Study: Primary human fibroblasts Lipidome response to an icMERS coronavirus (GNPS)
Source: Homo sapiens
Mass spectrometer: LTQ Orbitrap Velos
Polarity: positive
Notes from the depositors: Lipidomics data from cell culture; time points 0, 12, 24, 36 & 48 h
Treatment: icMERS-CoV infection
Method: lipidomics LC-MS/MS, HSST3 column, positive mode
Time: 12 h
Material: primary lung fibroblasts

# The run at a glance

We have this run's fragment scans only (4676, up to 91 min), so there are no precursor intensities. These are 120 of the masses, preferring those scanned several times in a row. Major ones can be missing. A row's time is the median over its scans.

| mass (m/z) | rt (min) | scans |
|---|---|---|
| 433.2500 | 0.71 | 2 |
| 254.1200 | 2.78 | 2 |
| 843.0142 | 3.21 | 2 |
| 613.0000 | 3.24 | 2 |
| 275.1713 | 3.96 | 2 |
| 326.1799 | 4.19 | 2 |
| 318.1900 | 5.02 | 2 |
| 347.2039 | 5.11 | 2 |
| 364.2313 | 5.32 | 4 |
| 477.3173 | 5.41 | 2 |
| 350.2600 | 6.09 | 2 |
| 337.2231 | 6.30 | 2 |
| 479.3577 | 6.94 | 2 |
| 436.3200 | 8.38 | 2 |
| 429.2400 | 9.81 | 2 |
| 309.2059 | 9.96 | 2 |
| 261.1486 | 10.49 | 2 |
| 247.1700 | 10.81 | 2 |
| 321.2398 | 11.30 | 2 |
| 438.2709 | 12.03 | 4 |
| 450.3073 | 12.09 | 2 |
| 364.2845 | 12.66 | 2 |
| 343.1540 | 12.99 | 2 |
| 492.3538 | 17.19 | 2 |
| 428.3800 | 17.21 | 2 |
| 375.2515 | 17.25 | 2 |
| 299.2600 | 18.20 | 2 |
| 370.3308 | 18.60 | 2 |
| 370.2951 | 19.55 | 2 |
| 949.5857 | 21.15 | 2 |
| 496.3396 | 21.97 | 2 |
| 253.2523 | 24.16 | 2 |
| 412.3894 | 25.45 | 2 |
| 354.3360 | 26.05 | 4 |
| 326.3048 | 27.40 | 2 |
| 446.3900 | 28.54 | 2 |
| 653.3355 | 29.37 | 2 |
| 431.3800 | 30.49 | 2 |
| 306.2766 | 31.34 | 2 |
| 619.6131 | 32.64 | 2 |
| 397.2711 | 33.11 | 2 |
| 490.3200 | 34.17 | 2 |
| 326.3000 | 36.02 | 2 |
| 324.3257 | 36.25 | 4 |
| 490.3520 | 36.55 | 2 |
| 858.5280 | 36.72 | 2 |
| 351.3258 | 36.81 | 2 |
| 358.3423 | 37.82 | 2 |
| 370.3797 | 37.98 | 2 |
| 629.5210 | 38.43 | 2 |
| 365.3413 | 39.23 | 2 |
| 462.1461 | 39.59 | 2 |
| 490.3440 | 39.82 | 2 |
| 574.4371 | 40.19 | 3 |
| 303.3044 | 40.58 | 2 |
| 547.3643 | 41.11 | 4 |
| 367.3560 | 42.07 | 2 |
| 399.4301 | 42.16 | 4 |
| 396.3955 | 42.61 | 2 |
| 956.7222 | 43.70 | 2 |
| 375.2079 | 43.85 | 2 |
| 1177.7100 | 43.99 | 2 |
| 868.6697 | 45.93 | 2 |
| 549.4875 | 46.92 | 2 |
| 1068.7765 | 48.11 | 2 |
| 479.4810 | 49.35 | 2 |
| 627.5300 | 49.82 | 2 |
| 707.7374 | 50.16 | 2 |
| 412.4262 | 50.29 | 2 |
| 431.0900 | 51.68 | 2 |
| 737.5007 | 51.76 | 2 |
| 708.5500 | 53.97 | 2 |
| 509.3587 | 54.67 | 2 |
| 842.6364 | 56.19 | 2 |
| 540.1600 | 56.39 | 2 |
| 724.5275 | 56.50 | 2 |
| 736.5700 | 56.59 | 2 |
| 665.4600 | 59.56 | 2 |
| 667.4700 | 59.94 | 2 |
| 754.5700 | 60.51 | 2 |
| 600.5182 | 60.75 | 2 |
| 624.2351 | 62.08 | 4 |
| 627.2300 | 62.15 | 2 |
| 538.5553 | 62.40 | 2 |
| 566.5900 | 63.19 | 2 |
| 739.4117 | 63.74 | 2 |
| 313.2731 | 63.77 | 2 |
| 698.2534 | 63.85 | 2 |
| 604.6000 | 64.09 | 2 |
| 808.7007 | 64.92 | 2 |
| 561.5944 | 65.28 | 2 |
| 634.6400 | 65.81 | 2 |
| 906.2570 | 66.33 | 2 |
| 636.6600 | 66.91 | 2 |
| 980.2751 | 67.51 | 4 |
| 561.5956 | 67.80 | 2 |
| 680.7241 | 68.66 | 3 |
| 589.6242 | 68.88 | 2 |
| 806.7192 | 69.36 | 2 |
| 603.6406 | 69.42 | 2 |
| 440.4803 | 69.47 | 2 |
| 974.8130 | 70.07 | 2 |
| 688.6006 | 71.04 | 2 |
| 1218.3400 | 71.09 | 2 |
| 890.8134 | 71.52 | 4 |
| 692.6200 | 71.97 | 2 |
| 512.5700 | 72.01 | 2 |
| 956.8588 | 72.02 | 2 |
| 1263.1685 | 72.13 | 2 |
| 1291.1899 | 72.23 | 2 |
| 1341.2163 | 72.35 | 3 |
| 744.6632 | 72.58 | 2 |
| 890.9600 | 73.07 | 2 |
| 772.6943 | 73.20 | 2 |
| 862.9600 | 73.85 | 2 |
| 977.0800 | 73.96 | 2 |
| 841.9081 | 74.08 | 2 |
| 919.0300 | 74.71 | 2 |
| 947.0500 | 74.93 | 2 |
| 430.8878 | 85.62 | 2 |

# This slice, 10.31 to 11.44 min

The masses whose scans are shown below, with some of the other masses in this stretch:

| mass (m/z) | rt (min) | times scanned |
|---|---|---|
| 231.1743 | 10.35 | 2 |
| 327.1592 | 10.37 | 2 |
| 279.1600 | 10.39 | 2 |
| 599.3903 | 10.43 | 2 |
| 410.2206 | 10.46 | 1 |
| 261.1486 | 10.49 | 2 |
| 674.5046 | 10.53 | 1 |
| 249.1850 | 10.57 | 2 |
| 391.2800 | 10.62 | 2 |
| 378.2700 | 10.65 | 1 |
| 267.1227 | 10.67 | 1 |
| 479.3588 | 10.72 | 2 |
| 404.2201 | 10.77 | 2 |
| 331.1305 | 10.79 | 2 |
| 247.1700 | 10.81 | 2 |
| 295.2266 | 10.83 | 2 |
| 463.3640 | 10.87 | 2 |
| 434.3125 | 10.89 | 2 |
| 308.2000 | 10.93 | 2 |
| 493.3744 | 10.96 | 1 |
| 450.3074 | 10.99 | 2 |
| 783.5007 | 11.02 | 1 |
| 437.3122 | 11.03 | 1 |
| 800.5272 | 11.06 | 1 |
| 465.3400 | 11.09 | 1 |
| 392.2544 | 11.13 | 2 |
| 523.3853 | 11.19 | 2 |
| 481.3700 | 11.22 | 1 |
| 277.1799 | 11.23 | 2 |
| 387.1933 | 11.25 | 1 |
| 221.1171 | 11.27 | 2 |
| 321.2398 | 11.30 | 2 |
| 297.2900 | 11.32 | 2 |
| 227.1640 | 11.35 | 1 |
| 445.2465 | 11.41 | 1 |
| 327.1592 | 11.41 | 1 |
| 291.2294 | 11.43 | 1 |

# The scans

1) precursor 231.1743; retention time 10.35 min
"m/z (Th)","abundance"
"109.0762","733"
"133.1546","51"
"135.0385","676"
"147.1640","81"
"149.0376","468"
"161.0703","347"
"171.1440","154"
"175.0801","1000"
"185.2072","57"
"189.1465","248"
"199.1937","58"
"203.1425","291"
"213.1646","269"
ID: Composition C16H23O+; not identified further. A better scan would help confirm this. Some main peaks are unassigned, so the spectrum may be mixed.

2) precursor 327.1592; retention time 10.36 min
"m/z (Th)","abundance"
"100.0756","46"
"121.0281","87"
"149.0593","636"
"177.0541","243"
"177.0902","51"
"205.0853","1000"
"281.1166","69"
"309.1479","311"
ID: Composition C20H23O4+; not identified further. Likely class: Organooxygen compounds.
Fragment ions:
121.0281: C7H5O2+
149.0593: C9H9O2+
177.0541: C10H9O3+
177.0902: C11H13O2+
205.0853: C12H13O3+
281.1166: C18H17O3+ loss of C2H6O
309.1479: C20H21O3+ loss of H2O

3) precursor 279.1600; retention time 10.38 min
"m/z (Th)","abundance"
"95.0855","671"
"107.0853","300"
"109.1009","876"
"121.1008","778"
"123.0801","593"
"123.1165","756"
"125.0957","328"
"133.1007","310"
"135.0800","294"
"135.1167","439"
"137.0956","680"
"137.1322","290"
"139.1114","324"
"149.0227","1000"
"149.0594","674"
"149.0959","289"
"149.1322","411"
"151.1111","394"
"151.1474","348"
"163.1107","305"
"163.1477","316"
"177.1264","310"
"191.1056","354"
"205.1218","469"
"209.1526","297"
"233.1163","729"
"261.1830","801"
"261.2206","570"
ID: C16H23O4+; most likely C16H22O4 as [M+H]+. No structure assigned. A better scan would help confirm this.
Fragment ions:
95.0855: C7H11+
107.0853: C8H11+
109.1009: C8H13+
121.1008: C9H13+
123.0801: C8H11O+
123.1165: C9H15+
125.0957: C8H13O+
133.1007: C10H13+
135.0800: C9H11O+
135.1167: C10H15+
137.0956: C9H13O+
137.1322: C10H17+
139.1114: C9H15O+
149.0227: C8H5O3+
149.0594: C9H9O2+
149.0959: C10H13O+
149.1322: C11H17+
151.1111: C10H15O+
151.1474: C11H19+
163.1107: C11H15O+
163.1477: C12H19+
177.1264: C12H17O+
191.1056: C12H15O2+ loss of C4H8O2
205.1218: C13H17O2+ loss of C3H6O2
209.1526: C13H21O2+ loss of C3H2O2
233.1163: C14H17O3+ loss of C2H6O
Structure candidates for C16H22O4 [M+H]+, most likely first:
Dibutyl phthalate, CCCCOC(=O)c1ccccc1C(=O)OCCCC: 0.19
Octyl hydrogen phthalate, CCCCCCCCOC(=O)c1ccccc1C(=O)O: 0.03
other: 0.78

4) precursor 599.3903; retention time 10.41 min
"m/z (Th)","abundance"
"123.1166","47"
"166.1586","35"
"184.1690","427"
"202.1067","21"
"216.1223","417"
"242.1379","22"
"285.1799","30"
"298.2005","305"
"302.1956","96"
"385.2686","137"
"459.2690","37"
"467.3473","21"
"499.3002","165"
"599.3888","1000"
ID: Fragments with one fitting formula: 166.1586 C11H20N+, 123.1166 C9H15+.

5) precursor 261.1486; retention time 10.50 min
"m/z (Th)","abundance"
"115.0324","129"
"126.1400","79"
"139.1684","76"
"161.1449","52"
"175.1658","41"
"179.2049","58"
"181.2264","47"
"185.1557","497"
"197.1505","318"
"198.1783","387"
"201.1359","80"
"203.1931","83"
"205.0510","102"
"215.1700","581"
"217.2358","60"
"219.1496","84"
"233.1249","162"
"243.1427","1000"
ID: Composition C16H21O3+; not identified further. A better scan would help confirm this. Some main peaks are unassigned, so the spectrum may be mixed.

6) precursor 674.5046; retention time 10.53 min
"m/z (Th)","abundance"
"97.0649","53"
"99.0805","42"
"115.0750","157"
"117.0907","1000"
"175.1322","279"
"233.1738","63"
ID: Likely PPG (11), CC(O)COC(C)COC(C)COC(C)COC(C)COC(C)COC(C)COC(C)COC(C)COC(C)COC(C)CO or a close isomer (C33H68O12, [M+NH4]+). Likely class: Organooxygen compounds.
Fragment ions:
97.0649: C6H9O+
99.0805: C6H11O+
115.0750: C6H11O2+
117.0907: C6H13O2+
175.1322: C9H19O3+
233.1738: C12H25O4+
Structure candidates for C33H68O12 [M+NH4]+, most likely first:
PPG (11), CC(O)COC(C)COC(C)COC(C)COC(C)COC(C)COC(C)COC(C)COC(C)COC(C)COC(C)CO: 0.34
other: 0.66

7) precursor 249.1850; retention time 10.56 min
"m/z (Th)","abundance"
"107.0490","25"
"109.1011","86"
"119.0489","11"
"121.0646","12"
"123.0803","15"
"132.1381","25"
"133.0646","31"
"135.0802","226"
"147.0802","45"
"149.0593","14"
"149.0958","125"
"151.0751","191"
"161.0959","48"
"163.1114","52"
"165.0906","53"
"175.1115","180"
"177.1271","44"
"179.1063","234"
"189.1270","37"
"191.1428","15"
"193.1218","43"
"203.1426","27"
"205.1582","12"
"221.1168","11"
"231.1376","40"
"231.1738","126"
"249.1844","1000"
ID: Composition C16H25O2+; not identified further.
Fragment ions:
107.0490: C7H7O+
109.1011: C8H13+
119.0489: C8H7O+
121.0646: C8H9O+
123.0803: C8H11O+
133.0646: C9H9O+
135.0802: C9H11O+
147.0802: C10H11O+
149.0593: C9H9O2+
149.0958: C10H13O+
151.0751: C9H11O2+ loss of C7H14
161.0959: C11H13O+ loss of C5H12O
163.1114: C11H15O+ loss of C5H10O
165.0906: C10H13O2+ loss of C6H12
175.1115: C12H15O+ loss of C4H10O
177.1271: C12H17O+ loss of C4H8O
179.1063: C11H15O2+ loss of C5H10
189.1270: C13H17O+ loss of C3H8O
191.1428: C13H19O+ loss of C3H6O
193.1218: C12H17O2+ loss of C4H8
203.1426: C14H19O+ loss of C2H6O
205.1582: C14H21O+ loss of C2H4O
231.1738: C16H23O+ loss of H2O
249.1844: C16H25O2+ (precursor)

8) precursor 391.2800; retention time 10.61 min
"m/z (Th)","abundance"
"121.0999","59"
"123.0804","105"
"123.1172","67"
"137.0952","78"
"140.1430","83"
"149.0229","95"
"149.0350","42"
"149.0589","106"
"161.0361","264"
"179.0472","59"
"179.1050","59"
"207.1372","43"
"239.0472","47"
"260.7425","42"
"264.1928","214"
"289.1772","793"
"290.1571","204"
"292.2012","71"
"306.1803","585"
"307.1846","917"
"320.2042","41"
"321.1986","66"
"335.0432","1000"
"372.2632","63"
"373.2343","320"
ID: Fragments with one fitting formula: 140.1430 C9H18N+, 123.1172 C9H15+.

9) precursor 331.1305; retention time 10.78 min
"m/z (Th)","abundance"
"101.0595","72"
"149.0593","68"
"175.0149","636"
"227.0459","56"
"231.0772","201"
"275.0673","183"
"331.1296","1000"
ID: Ion formula probably C15H24O6P+.
Fragment ions:
101.0595: C5H9O2+
149.0593: C9H9O2+
175.0149: C6H8O4P+
227.0459: C10H12O4P+
231.0772: C10H16O4P+
275.0673: C11H16O6P+ loss of C4H8
331.1296: C15H24O6P+ (precursor)
Structure candidates for C15H23O6P [M+H]+, most likely first:
CCCCOP(=O)(OCC1(CO)COC1)Oc1ccccc1 (in silico): 0.15
other: 0.85

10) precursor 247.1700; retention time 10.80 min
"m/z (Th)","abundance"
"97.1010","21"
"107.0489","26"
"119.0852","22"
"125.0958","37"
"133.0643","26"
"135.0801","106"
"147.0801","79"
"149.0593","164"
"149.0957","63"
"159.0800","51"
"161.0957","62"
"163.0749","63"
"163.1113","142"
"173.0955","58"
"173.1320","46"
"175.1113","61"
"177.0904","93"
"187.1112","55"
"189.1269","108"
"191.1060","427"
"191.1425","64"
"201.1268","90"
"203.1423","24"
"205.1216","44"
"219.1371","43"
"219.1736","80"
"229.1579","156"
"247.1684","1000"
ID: C16H23O2+; most likely C16H22O2 as [M+H]+. No structure assigned.
Fragment ions:
97.1010: C7H13+
107.0489: C7H7O+
119.0852: C9H11+
125.0958: C8H13O+
133.0643: C9H9O+
135.0801: C9H11O+
147.0801: C10H11O+
149.0593: C9H9O2+ loss of C7H14
149.0957: C10H13O+ loss of C6H10O
159.0800: C11H11O+ loss of C5H12O
161.0957: C11H13O+ loss of C5H10O
163.0749: C10H11O2+ loss of C6H12
163.1113: C11H15O+ loss of C5H8O
173.0955: C12H13O+ loss of C4H10O
173.1320: C13H17+ loss of C3H6O2
175.1113: C12H15O+ loss of C4H8O
177.0904: C11H13O2+ loss of C5H10
187.1112: C13H15O+ loss of C3H8O
189.1269: C13H17O+ loss of C3H6O
191.1060: C12H15O2+ loss of C4H8
191.1425: C13H19O+ loss of C3H4O
201.1268: C14H17O+ loss of C2H6O
203.1423: C14H19O+ loss of C2H4O
205.1216: C13H17O2+ loss of C3H6
219.1371: C14H19O2+ loss of C2H4
219.1736: C15H23O+ loss of CO
229.1579: C16H21O+ loss of H2O
247.1684: C16H23O2+ (precursor)

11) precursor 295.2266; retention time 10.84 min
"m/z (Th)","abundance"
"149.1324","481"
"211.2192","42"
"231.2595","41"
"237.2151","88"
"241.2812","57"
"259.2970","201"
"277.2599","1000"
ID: Composition C18H31O3+; not identified further. A better scan would help confirm this. Some main peaks are unassigned, so the spectrum may be mixed.

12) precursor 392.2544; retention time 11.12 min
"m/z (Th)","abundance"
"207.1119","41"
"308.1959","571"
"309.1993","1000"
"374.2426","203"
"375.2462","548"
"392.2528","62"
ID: Composition C21H34N3O4+; not identified further. A better scan would help confirm this. Some main peaks are unassigned, so the spectrum may be mixed.

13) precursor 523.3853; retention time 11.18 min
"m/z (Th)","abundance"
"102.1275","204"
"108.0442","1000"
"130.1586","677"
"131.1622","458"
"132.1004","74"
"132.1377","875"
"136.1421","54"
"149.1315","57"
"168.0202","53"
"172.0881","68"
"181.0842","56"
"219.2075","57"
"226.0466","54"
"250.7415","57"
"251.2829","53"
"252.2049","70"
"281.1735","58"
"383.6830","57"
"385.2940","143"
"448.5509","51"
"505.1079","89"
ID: Fragments with one fitting formula: 132.1377 C7H18NO+, 130.1586 C8H20N+, 102.1275 C6H16N+.

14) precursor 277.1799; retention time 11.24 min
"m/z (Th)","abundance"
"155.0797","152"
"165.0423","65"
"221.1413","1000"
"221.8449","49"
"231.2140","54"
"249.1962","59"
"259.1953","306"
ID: Composition C17H25O3+; not identified further. A better scan would help confirm this. Some main peaks are unassigned, so the spectrum may be mixed.

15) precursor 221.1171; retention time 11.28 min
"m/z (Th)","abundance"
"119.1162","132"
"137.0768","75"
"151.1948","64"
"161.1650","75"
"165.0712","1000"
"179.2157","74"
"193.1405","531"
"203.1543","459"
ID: Ion formula probably C13H17O3+.

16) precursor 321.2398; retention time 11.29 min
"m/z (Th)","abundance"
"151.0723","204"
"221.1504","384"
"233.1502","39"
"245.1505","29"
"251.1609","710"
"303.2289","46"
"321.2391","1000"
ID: Ion formula probably C18H34NaO3+. This spectrum alone may not be enough to confirm it.
Fragment ions:
151.0723: C7H12NaO2+
221.1504: C12H22NaO2+
233.1502: C13H22NaO2+ loss of C5H12O
251.1609: C13H24NaO3+ loss of C5H10
303.2289: C18H32NaO2+ loss of H2O
321.2391: C18H34NaO3+ (precursor)

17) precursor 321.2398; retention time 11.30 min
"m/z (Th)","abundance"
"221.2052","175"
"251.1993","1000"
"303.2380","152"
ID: Tentative formulas, best first: C20H33O3+, score 0.27.

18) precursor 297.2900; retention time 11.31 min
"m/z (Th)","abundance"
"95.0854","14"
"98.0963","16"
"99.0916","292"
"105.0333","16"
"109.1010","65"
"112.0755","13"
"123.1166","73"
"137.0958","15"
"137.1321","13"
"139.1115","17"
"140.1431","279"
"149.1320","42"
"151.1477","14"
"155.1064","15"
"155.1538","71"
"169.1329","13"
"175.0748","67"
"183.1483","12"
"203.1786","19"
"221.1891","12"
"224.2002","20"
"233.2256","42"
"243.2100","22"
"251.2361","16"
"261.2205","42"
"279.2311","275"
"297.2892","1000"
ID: C18H37N2O+; most likely C18H36N2O as [M+H]+. No structure assigned.
Fragment ions:
95.0854: C7H11+
98.0963: C6H12N+
99.0916: C5H11N2+
109.1010: C8H13+
112.0755: C6H10NO+
123.1166: C9H15+
137.0958: C9H13O+
137.1321: C10H17+
139.1115: C9H15O+
140.1431: C9H18N+
149.1320: C11H17+
151.1477: C11H19+
155.1538: C9H19N2+
169.1329: C9H17N2O+
183.1483: C10H19N2O+
224.2002: C14H26NO+ loss of C4H11N
233.2256: C17H29+
251.2361: C17H31O+ loss of CH6N2
297.2892: C18H37N2O+ (precursor)
Structure candidates for C18H36N2O [M+H]+, most likely first:
N-(2,2,6,6-tetramethylpiperidin-4-yl)nonanamide, CCCCCCCCC(=O)NC1CC(C)(C)NC(C)(C)C1: 0.16
CC1(C)CC(OC2CC(C)(C)NC(C)(C)C2)CC(C)(C)N1: 0.14
CC1(C)CCCC(C)(C)N1N1C(C)(C)CC(O)CC1(C)C: 0.10
other: 0.60

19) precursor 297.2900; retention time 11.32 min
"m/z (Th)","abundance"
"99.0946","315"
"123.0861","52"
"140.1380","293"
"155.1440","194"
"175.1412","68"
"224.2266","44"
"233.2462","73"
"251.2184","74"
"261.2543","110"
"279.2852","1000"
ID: Composition C18H37N2O+; not identified further. A better scan would help confirm this. Some main peaks are unassigned, so the spectrum may be mixed.

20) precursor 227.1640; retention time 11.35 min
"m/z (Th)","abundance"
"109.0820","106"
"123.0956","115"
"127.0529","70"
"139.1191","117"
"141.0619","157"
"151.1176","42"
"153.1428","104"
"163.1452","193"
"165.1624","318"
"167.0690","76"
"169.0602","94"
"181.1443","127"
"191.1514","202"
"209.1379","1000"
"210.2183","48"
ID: Composition C13H23O3+; not identified further. A better scan would help confirm this. Some main peaks are unassigned, so the spectrum may be mixed.

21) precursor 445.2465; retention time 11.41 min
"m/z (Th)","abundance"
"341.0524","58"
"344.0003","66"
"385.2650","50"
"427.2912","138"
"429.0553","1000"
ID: Likely siloxane background ion. A better scan would help confirm this.

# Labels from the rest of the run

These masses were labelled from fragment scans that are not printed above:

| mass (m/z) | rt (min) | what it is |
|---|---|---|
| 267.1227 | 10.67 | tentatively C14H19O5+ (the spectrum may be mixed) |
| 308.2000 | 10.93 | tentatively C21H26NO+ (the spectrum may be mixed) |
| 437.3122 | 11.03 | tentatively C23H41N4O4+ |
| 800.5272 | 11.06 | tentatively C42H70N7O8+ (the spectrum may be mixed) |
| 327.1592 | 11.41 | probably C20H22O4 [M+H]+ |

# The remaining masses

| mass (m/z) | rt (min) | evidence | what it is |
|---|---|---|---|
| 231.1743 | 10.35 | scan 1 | probably C16H23O+ (the spectrum may be mixed) |
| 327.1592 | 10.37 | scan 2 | C20H23O4+ |
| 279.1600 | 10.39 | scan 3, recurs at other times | probably C16H22O4 [M+H]+ (perhaps background, or a peak's tail) |
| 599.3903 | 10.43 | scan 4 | unlabelled |
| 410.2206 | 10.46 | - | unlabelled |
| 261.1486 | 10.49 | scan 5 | probably C16H21O3+ (the spectrum may be mixed) |
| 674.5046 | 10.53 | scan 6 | likely PPG (11) or an isomer, C33H68O12 [M+NH4]+, usually a lab contaminant |
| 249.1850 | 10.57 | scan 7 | C16H25O2+ |
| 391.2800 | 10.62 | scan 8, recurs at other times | unlabelled (perhaps background, or a peak's tail) |
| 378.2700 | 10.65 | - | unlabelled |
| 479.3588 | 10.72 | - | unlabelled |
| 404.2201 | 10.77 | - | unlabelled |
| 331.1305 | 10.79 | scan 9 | tentatively C15H24O6P+ |
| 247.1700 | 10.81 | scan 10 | probably C16H22O2 [M+H]+ |
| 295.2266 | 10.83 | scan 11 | probably C18H31O3+ (the spectrum may be mixed) |
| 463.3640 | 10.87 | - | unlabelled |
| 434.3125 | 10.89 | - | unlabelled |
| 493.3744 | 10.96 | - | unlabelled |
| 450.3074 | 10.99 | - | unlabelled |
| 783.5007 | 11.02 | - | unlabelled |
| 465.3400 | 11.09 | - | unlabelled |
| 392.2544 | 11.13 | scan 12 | probably C21H34N3O4+ (the spectrum may be mixed) |
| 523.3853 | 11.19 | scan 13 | unlabelled |
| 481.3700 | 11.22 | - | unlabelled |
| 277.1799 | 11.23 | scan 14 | probably C17H25O3+ (the spectrum may be mixed) |
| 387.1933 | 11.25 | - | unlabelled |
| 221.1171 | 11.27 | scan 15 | tentatively C13H17O3+ |
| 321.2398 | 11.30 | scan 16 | tentatively C18H34NaO3+ |
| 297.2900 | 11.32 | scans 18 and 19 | probably C18H36N2O [M+H]+ |
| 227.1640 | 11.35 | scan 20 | probably C13H23O3+ (the spectrum may be mixed) |
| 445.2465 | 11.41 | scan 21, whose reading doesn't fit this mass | unlabelled |
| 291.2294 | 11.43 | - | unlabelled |